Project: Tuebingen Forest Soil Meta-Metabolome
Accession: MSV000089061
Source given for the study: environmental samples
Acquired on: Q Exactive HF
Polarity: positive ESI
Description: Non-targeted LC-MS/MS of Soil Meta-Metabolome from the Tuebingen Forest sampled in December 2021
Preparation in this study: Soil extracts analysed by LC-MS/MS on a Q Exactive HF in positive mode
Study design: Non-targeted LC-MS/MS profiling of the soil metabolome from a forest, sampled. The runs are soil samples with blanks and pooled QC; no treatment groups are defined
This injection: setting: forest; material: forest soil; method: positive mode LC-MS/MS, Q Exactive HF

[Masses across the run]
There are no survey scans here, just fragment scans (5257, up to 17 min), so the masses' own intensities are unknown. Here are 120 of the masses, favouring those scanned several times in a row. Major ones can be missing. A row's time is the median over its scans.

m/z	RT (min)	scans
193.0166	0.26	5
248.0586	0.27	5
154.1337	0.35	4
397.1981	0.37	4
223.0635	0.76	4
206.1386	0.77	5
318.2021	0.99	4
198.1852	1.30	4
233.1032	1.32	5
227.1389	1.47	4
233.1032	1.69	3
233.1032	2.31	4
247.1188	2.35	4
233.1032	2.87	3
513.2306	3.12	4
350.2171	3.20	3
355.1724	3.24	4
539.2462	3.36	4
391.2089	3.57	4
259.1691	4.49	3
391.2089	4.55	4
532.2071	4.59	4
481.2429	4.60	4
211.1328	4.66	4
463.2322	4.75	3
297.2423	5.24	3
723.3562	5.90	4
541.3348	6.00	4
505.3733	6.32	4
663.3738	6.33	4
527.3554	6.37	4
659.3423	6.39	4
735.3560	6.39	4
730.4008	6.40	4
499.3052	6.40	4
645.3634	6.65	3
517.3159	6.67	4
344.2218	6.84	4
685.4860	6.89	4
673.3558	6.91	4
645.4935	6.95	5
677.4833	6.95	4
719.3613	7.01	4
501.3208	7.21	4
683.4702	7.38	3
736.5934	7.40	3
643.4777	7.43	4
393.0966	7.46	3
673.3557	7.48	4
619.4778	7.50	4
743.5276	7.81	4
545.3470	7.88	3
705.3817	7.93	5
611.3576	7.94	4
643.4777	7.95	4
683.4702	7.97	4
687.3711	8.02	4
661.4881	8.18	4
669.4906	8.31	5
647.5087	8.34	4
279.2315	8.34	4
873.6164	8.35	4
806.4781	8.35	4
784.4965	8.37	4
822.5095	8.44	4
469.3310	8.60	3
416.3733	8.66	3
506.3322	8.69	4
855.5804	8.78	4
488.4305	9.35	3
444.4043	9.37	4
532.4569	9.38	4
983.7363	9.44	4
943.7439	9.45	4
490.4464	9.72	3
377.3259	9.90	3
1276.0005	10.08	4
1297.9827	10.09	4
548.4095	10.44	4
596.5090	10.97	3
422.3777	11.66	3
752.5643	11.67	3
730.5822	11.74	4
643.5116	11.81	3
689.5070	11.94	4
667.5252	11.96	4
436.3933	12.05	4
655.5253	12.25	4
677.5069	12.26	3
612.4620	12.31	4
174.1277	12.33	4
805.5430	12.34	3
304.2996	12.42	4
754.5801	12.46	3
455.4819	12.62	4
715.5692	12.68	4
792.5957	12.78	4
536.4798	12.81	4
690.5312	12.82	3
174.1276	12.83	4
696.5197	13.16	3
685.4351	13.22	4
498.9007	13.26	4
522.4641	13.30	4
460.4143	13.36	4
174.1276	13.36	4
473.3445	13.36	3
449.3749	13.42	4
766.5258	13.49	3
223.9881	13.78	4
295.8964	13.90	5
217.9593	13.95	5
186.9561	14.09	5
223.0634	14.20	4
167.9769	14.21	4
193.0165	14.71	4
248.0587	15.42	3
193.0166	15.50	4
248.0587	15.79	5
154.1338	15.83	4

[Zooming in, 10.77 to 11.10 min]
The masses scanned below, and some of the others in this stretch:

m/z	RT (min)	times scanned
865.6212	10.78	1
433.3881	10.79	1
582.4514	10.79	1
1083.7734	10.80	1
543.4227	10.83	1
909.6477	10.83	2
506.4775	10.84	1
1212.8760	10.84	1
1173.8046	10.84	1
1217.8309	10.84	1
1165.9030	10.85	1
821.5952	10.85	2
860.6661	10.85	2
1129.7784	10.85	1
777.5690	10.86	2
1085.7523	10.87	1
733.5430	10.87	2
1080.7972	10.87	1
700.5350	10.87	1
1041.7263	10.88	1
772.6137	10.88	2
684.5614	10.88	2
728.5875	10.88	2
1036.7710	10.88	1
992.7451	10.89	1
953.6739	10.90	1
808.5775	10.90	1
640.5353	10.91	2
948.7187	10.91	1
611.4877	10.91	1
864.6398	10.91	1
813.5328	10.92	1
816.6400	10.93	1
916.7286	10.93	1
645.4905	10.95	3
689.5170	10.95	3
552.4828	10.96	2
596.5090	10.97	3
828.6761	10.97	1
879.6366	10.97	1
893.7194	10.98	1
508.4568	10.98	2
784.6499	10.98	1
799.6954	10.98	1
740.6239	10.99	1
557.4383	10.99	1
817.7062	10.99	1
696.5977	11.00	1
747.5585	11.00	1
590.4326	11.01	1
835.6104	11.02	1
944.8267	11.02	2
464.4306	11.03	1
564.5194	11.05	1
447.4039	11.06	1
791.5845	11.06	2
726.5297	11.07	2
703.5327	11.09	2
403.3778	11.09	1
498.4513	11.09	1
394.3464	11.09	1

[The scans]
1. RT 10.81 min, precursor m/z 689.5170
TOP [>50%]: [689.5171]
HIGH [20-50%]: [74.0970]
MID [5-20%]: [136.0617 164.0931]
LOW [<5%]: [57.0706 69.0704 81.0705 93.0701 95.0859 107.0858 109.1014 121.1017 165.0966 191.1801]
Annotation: Best ion formula, uncertain: C36H74NaO10+. Another ion of the same compound would help confirm this.

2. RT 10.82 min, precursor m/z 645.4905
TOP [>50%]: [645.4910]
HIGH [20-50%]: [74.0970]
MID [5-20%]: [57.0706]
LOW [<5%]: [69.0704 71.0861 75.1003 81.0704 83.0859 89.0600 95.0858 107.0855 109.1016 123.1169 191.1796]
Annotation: Ion formula C34H70NaO9+; adduct and structure open. Another ion of the same compound would help confirm this.

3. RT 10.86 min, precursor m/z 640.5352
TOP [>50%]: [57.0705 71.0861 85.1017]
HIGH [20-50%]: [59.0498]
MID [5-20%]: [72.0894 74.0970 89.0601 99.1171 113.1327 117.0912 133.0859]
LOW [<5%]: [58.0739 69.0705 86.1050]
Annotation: [M+NH4]+ of C34H70O9; a weak lead is CCCCCCCCCCCCOCC(C)OCC(C)OCC(C)OCC(C)OCC(C)OCC(C)OCCOCCO or something close to it. (p = 0.51). Class: Organooxygen compounds.
Peak assignments:
- m/z 57.0705 C4H9+
- m/z 59.0498 C3H7O+
- m/z 69.0705 C5H9+
- m/z 71.0861 C5H11+
- m/z 85.1017 C6H13+
- m/z 99.1171 C7H15+
- m/z 113.1327 C8H17+
- m/z 117.0912 C6H13O2+
Structure candidates for C34H70O9 [M+NH4]+, most likely first:
- CCCCCCCCCCCCOCC(C)OCC(C)OCC(C)OCC(C)OCC(C)OCC(C)OCCOCCO 0.14
- CCCCCCCCCCOCC(C)OCC(C)OCC(C)OCC(C)OCC(C)OCC(C)OCC(C)OCC(C)O (in silico) 0.05
- CCCCCCCCCCCCCOCC(C)OCC(C)OCC(C)OCC(C)OCC(C)OCCOCCOCCO 0.04
- something else 0.77

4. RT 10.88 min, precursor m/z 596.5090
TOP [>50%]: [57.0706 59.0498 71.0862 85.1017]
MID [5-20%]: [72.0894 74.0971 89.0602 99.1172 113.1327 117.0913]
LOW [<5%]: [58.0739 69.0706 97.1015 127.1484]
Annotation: [M+NH4]+ of C32H66O8; a weak lead is CCCCCCCCCCCCCOCC(C)OCC(C)OCC(C)OCC(C)OCC(C)OCCOCCO or something close to it. (p = 0.51). Class: Organooxygen compounds. This scan alone may not settle the call.
Peak assignments:
- m/z 57.0706 C4H9+
- m/z 59.0498 C3H7O+
- m/z 69.0706 C5H9+
- m/z 71.0862 C5H11+
- m/z 85.1017 C6H13+
- m/z 97.1015 C7H13+
- m/z 99.1172 C7H15+
- m/z 113.1327 C8H17+
- m/z 117.0913 C6H13O2+
- m/z 127.1484 C9H19+
Structure candidates for C32H66O8 [M+NH4]+, most likely first:
- CCCCCCCCCCCCCOCC(C)OCC(C)OCC(C)OCC(C)OCC(C)OCCOCCO 0.20
- CCCCCCCCCCCCCCOCC(C)OCC(C)OCC(C)OCC(C)OCCOCCOCCO 0.03
- something else 0.77

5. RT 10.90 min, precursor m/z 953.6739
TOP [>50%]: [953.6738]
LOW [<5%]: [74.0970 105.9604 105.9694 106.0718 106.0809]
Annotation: Best ion formula, uncertain: C48H98NaO16+. Another ion of the same compound would help confirm this.

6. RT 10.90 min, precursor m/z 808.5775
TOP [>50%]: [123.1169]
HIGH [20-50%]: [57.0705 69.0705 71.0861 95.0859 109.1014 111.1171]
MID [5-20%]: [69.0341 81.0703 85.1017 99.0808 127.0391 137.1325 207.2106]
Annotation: Small ions: 137.1325 C10H17+, 127.0391 C6H7O3+, 111.1171 C8H15+, 109.1014 C8H13+, 99.0808 C6H11O+, 95.0859 C7H11+, 85.1017 C6H13+, 81.0703 C6H9+.

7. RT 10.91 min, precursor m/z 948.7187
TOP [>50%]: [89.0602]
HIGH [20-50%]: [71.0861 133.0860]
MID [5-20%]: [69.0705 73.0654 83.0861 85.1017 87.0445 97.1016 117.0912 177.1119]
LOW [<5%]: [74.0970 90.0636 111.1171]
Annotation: Ion C48H102NO16+, likely [M+NH4]+ of C48H98O16; structure open. (p = 0.87).
Peak assignments:
- m/z 69.0705 C5H9+
- m/z 71.0861 C5H11+
- m/z 73.0654 C4H9O+
- m/z 83.0861 C6H11+
- m/z 85.1017 C6H13+
- m/z 87.0445 C4H7O2+
- m/z 89.0602 C4H9O2+
- m/z 97.1016 C7H13+
- m/z 117.0912 C6H13O2+
- m/z 177.1119 C8H17O4+
Structure candidates for C48H98O16 [M+NH4]+, most likely first:
- CCCCCCCCCCCCCCCCCCOCCOCCOCCOCCOCCOCCOCCOCCOCCOCCOCCOCCOCCOCCOCCO 0.48
- something else 0.52

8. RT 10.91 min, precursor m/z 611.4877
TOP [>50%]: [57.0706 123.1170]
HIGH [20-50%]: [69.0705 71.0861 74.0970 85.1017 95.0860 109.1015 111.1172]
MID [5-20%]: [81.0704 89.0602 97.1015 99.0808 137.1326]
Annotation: Best ion formula, uncertain: C36H67O7+. This scan alone may not settle the call. (p = 0.73).
Peak assignments:
- m/z 57.0706 C4H9+
- m/z 69.0705 C5H9+
- m/z 71.0861 C5H11+
- m/z 81.0704 C6H9+
- m/z 85.1017 C6H13+
- m/z 95.0860 C7H11+
- m/z 97.1015 C7H13+
- m/z 99.0808 C6H11O+
- m/z 109.1015 C8H13+
- m/z 111.1172 C8H15+
- m/z 137.1326 C10H17+

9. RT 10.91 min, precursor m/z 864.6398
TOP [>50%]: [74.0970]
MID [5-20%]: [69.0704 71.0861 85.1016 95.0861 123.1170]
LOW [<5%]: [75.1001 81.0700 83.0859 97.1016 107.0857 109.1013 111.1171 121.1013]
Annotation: Small ions: 85.1016 C6H13+, 71.0861 C5H11+, 69.0704 C5H9+.

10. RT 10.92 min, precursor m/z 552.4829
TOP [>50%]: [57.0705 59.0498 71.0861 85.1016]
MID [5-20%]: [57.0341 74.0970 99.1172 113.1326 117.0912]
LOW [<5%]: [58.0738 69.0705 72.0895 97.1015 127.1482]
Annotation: Ion C30H66NO7+, likely [M+NH4]+ of C30H62O7; structure open. (p = 0.80). Class: Organooxygen compounds.
Peak assignments:
- m/z 57.0341 C3H5O+
- m/z 57.0705 C4H9+
- m/z 59.0498 C3H7O+
- m/z 69.0705 C5H9+
- m/z 71.0861 C5H11+
- m/z 85.1016 C6H13+
- m/z 99.1172 C7H15+
- m/z 113.1326 C8H17+
- m/z 117.0912 C6H13O2+
Structure candidates for C30H62O7 [M+NH4]+, most likely first:
- CCCCCCCCCCCCOCC(C)OCC(C)OCC(C)OCC(C)OCC(C)OCC(C)O 0.38
- CCCCCCCCCCCCCCCOCC(C)OCC(C)OCC(C)OCCOCCOCCO 0.05
- something else 0.57

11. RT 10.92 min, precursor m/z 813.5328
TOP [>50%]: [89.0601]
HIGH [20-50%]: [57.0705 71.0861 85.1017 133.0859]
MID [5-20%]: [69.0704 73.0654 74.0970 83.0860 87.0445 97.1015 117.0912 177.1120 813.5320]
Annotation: Small ions: 117.0912 C6H13O2+, 97.1015 C7H13+, 89.0601 C4H9O2+, 87.0445 C4H7O2+, 85.1017 C6H13+, 83.0860 C6H11+. Commonly read as 89.0601 (polyethylene glycol unit), though other structures fit.

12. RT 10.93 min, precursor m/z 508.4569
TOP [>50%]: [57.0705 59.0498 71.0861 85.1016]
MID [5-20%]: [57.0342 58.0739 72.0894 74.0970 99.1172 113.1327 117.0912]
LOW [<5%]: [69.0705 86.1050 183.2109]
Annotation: Ion C28H62NO6+, likely [M+NH4]+ of C28H58O6; structure open. (p = 0.92). Class: Organooxygen compounds.
Peak assignments:
- m/z 57.0342 C3H5O+
- m/z 57.0705 C4H9+
- m/z 59.0498 C3H7O+
- m/z 69.0705 C5H9+
- m/z 71.0861 C5H11+
- m/z 85.1016 C6H13+
- m/z 99.1172 C7H15+
- m/z 113.1327 C8H17+
- m/z 117.0912 C6H13O2+
Structure candidates for C28H58O6 [M+NH4]+, most likely first:
- CCCCCCCCCCCCCOCC(C)OCC(C)OCC(C)OCC(C)OCC(C)O (in silico) 0.09
- CCCCCCCCCCCCCCCCOCC(C)OCC(C)OCCOCCOCCO (in silico) 0.04
- something else 0.87

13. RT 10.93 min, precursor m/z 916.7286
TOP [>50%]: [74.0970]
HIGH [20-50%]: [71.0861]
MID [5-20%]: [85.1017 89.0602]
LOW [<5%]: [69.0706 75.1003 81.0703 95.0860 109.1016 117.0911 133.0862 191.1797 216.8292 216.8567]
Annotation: Small ions: 89.0602 C4H9O2+, 85.1017 C6H13+.

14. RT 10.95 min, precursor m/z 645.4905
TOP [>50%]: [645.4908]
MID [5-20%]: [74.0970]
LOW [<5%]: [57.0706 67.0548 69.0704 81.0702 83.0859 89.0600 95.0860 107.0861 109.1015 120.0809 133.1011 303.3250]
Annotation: Comes out with scan 3, and together they fit one molecule, C34H70O9, as [M+NH4]+ there and [M+Na]+ here. That would make the ion C34H70NaO9+.

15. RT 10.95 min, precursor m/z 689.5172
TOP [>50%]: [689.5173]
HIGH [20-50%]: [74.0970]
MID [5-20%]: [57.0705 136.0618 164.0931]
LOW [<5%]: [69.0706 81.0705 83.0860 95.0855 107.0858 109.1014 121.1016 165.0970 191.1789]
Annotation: Ion formula C36H74NaO10+; adduct and structure open. Another ion of the same compound would help confirm this.

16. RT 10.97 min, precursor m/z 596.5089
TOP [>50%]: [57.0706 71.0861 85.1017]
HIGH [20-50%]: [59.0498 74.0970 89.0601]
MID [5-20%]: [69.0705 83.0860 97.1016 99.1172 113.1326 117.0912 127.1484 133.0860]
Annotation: Best ion formula, uncertain: C32H70NO8+. (p = 0.86).
Peak assignments:
- m/z 57.0706 C4H9+
- m/z 59.0498 C3H7O+
- m/z 69.0705 C5H9+
- m/z 71.0861 C5H11+
- m/z 83.0860 C6H11+
- m/z 85.1017 C6H13+
- m/z 97.1016 C7H13+
- m/z 99.1172 C7H15+
- m/z 113.1326 C8H17+
- m/z 117.0912 C6H13O2+
- m/z 127.1484 C9H19+

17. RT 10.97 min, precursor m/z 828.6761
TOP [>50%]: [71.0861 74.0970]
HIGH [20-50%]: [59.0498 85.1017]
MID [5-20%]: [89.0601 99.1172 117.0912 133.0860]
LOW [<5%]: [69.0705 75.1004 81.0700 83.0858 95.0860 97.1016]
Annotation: Small ions: 117.0912 C6H13O2+, 99.1172 C7H15+, 89.0601 C4H9O2+, 85.1017 C6H13+.

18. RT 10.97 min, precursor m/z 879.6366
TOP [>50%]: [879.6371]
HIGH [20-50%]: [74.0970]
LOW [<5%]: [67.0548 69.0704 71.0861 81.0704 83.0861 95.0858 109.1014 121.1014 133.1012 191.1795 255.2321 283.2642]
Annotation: Best ion formula, uncertain: C45H92NaO14+. Another ion of the same compound would help confirm this. (p = 0.62).
Peak assignments:
- m/z 67.0548 C5H7+
- m/z 69.0704 C5H9+
- m/z 71.0861 C5H11+
- m/z 81.0704 C6H9+
- m/z 83.0861 C6H11+
- m/z 95.0858 C7H11+
- m/z 109.1014 C8H13+
- m/z 191.1795 C14H23+
- m/z 255.2321 C16H31O2+
- m/z 283.2642 C18H35O2+
- m/z 879.6371 C45H92NaO14+ (precursor)

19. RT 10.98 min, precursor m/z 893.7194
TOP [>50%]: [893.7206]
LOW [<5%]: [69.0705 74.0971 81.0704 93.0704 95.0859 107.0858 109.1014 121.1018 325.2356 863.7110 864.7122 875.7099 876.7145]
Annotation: Mass differences fit H2O to 875.7099, CH2O to 863.7110. Small ions: 109.1014 C8H13+, 107.0858 C8H11+, 95.0859 C7H11+, 93.0704 C7H9+.

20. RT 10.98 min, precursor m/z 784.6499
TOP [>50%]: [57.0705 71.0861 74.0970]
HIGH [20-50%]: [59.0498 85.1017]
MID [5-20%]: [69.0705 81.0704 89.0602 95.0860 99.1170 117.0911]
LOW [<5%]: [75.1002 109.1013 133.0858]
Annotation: Best ion formula, uncertain: C42H90NO11+. (p = 0.59).
Peak assignments:
- m/z 57.0705 C4H9+
- m/z 59.0498 C3H7O+
- m/z 69.0705 C5H9+
- m/z 71.0861 C5H11+
- m/z 81.0704 C6H9+
- m/z 85.1017 C6H13+
- m/z 95.0860 C7H11+
- m/z 99.1170 C7H15+
- m/z 109.1013 C8H13+
- m/z 117.0911 C6H13O2+

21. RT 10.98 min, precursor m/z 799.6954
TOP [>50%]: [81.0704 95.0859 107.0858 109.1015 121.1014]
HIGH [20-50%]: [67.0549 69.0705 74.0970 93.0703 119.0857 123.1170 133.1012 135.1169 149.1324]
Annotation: Small ions: 149.1324 C11H17+, 119.0857 C9H11+, 109.1015 C8H13+, 107.0858 C8H11+, 95.0859 C7H11+, 93.0703 C7H9+, 81.0704 C6H9+.

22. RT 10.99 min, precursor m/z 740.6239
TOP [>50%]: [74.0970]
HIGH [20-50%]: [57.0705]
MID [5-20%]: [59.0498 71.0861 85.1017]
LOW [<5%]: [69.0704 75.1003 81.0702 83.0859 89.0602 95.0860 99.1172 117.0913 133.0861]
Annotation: Best ion formula, uncertain: C40H86NO10+. (p = 0.67).
Peak assignments:
- m/z 57.0705 C4H9+
- m/z 59.0498 C3H7O+
- m/z 71.0861 C5H11+
- m/z 85.1017 C6H13+

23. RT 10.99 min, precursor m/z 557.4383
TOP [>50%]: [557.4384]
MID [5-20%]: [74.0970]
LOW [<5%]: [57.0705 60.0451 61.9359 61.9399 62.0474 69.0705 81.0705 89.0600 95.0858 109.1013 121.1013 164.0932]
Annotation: Comes out with scan 10, and together they fit one molecule, C30H62O7, as [M+NH4]+ there and [M+Na]+ here. That would make the ion C30H62NaO7+.

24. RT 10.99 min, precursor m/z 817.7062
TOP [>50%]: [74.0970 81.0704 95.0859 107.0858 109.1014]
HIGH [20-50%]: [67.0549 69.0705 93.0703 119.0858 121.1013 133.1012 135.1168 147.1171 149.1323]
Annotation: Small ions: 149.1323 C11H17+, 119.0858 C9H11+, 109.1014 C8H13+, 107.0858 C8H11+, 95.0859 C7H11+, 93.0703 C7H9+.

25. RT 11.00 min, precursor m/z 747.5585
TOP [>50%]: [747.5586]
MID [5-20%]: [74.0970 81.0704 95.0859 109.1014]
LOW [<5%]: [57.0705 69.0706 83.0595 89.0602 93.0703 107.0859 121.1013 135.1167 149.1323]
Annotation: Small ions: 149.1323 C11H17+, 109.1014 C8H13+, 107.0859 C8H11+, 95.0859 C7H11+, 93.0703 C7H9+, 89.0602 C4H9O2+, 81.0704 C6H9+, 74.0970 C4H12N+. Commonly read as 89.0602 (polyethylene glycol unit), though other structures fit.

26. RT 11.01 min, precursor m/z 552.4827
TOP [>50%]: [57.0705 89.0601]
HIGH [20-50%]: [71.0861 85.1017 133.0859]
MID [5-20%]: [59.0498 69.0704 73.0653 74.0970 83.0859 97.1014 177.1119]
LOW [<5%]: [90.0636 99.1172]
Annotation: [M+NH4]+ of C30H62O7; a weak lead is CCCCCCCCCCCCCCCCCCOCCOCCOCCOCCOCCOCCO or something close to it. (p = 0.65). Class: Organooxygen compounds.
Peak assignments:
- m/z 57.0705 C4H9+
- m/z 59.0498 C3H7O+
- m/z 69.0704 C5H9+
- m/z 71.0861 C5H11+
- m/z 73.0653 C4H9O+
- m/z 83.0859 C6H11+
- m/z 85.1017 C6H13+
- m/z 97.1014 C7H13+
- m/z 99.1172 C7H15+

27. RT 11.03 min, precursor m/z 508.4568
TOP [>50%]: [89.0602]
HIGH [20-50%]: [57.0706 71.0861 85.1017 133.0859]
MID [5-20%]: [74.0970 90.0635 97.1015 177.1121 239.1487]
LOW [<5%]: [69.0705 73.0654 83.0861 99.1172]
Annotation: Ion C28H62NO6+, likely [M+NH4]+ of C28H58O6; structure open. (p = 0.93). Class: Organooxygen compounds.
Peak assignments:
- m/z 57.0706 C4H9+
- m/z 71.0861 C5H11+
- m/z 73.0654 C4H9O+
- m/z 85.1017 C6H13+
- m/z 97.1015 C7H13+
- m/z 239.1487 C10H23O6+
Structure candidates for C28H58O6 [M+NH4]+, most likely first:
- 2-[2-[2-[2-(2-octadecoxyethoxy)ethoxy]ethoxy]ethoxy]ethanol, CCCCCCCCCCCCCCCCCCOCCOCCOCCOCCOCCO 0.49
- something else 0.51

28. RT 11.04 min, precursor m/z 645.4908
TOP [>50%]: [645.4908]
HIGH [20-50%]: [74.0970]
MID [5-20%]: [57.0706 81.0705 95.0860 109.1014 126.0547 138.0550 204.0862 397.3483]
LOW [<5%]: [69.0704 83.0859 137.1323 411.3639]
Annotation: Comes out with scan 3, and the two masses fit one molecule, C34H70O9, as [M+NH4]+ there and [M+Na]+ here. That would make the ion C34H70NaO9+.

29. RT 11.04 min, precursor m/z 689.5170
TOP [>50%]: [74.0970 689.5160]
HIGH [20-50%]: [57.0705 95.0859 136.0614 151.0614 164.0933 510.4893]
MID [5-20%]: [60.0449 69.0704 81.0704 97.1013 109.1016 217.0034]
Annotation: Ion formula C36H74NaO10+; adduct and structure open. Another ion of the same compound would help confirm this.

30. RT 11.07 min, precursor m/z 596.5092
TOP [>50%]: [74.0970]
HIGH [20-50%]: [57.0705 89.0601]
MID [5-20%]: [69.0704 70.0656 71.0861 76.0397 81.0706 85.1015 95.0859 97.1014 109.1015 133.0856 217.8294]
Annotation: Best ion formula, uncertain: C32H70NO8+. This scan alone may not settle the call. (p = 0.72).
Peak assignments:
- m/z 57.0705 C4H9+
- m/z 69.0704 C5H9+
- m/z 71.0861 C5H11+
- m/z 81.0706 C6H9+
- m/z 85.1015 C6H13+
- m/z 95.0859 C7H11+
- m/z 97.1014 C7H13+
- m/z 109.1015 C8H13+

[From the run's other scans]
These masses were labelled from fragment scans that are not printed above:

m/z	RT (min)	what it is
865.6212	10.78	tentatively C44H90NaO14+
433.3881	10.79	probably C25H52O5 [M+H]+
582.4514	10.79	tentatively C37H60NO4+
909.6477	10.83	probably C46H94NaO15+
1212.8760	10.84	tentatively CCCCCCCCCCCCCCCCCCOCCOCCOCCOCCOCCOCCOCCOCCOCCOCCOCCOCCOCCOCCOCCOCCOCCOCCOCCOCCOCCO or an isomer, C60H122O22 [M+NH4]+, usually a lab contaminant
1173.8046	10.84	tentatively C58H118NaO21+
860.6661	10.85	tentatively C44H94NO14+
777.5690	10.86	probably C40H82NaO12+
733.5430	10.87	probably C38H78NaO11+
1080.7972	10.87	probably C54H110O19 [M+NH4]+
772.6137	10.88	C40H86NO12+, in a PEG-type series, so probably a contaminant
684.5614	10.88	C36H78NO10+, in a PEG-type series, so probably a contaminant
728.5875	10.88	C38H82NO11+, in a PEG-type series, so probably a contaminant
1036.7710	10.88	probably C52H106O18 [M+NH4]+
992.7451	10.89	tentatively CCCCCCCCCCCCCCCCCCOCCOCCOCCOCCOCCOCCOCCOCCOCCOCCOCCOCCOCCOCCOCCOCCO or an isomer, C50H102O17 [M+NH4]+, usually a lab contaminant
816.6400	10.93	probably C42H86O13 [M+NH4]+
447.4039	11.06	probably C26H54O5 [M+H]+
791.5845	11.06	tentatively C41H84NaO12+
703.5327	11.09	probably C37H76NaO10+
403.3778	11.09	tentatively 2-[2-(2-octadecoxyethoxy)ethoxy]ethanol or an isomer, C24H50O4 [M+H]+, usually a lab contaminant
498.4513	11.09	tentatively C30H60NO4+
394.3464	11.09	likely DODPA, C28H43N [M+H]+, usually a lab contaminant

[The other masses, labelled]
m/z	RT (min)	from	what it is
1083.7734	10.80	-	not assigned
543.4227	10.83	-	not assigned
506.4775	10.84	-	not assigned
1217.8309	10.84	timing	probably [M+Na]+ of the molecule that gives 1212.8760 (C60H122O22), usually a lab contaminant
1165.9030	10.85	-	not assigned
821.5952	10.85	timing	probably [M+Na]+ of the molecule that gives 816.6400 (C42H86O13)
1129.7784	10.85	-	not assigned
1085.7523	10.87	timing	probably [M+Na]+ of the molecule that gives 1080.7972 (C54H110O19)
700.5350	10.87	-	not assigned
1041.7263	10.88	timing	probably [M+Na]+ of the molecule that gives 1036.7710 (C52H106O18)
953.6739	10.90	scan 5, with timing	probably [M+Na]+ of the molecule that gives 948.7187 (C48H98O16)
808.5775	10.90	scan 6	not assigned
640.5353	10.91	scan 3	tentatively CCCCCCCCCCCCOCC(C)OCC(C)OCC(C)OCC(C)OCC(C)OCC(C)OCCOCCO or an isomer, C34H70O9 [M+NH4]+, usually a lab contaminant
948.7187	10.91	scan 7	probably C48H98O16 [M+NH4]+
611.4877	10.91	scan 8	tentatively C36H67O7+
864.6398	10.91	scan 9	not assigned
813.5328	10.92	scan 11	not assigned
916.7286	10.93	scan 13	not assigned
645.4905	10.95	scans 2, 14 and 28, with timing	probably [M+Na]+ of the molecule that gives 640.5353 (C34H70O9), usually a lab contaminant
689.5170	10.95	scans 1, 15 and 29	tentatively C36H74NaO10+
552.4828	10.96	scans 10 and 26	tentatively CCCCCCCCCCCCCCCCCCOCCOCCOCCOCCOCCOCCO or an isomer, C30H62O7 [M+NH4]+, usually a lab contaminant
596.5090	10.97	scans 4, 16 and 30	tentatively CCCCCCCCCCCCCOCC(C)OCC(C)OCC(C)OCC(C)OCC(C)OCCOCCO or an isomer, C32H66O8 [M+NH4]+, usually a lab contaminant
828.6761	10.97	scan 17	not assigned
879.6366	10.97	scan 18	tentatively C45H92NaO14+
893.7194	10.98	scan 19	not assigned
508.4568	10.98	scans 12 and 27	probably C28H58O6 [M+NH4]+, in a PEG-type series, so probably a contaminant
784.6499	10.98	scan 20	tentatively C42H90NO11+
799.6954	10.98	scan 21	not assigned
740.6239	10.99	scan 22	tentatively C40H86NO10+
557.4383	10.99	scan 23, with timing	probably [M+Na]+ of the molecule that gives 552.4828 (tentatively CCCCCCCCCCCCCCCCCCOCCOCCOCCOCCOCCOCCO or an isomer), usually a lab contaminant
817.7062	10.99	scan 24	not assigned
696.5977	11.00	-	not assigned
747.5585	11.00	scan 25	not assigned
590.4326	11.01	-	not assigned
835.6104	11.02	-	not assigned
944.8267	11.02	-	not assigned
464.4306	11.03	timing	probably [M+NH4]+ of the molecule that gives 447.4039 (C26H54O5)
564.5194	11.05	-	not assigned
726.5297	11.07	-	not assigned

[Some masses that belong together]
- At 10.84 min, 2 masses probably come from one molecule, tentatively CCCCCCCCCCCCCCCCCCOCCOCCOCCOCCOCCOCCOCCOCCOCCOCCOCCOCCOCCOCCOCCOCCOCCOCCOCCOCCOCCO or an isomer (C60H122O22), usually a lab contaminant: 1212.8760 [M+NH4]+ and 1217.8309 [M+Na]+.
- At 10.87 min, 2 masses probably come from one molecule, C54H110O19: 1080.7972 [M+NH4]+ and 1085.7523 [M+Na]+.
- At 10.88 min, 2 masses probably come from one molecule, C52H106O18: 1036.7710 [M+NH4]+ and 1041.7263 [M+Na]+.
- At 10.91 min, 2 masses probably come from one molecule, tentatively CCCCCCCCCCCCOCC(C)OCC(C)OCC(C)OCC(C)OCC(C)OCC(C)OCCOCCO or an isomer (C34H70O9), usually a lab contaminant: 640.5353 [M+NH4]+ and 645.4905 [M+Na]+.
- At 10.91 min, 2 masses probably come from one molecule, C48H98O16: 948.7187 [M+NH4]+ and 953.6739 [M+Na]+.
- At 10.93 min, 2 masses probably come from one molecule, C42H86O13: 816.6400 [M+NH4]+ and 821.5952 [M+Na]+.
- At 10.96 min, 2 masses probably come from one molecule, tentatively CCCCCCCCCCCCCCCCCCOCCOCCOCCOCCOCCOCCO or an isomer (C30H62O7), usually a lab contaminant: 552.4828 [M+NH4]+ and 557.4383 [M+Na]+.
- At 11.06 min, 2 masses probably come from one molecule, C26H54O5: 447.4039 [M+H]+ and 464.4306 [M+NH4]+.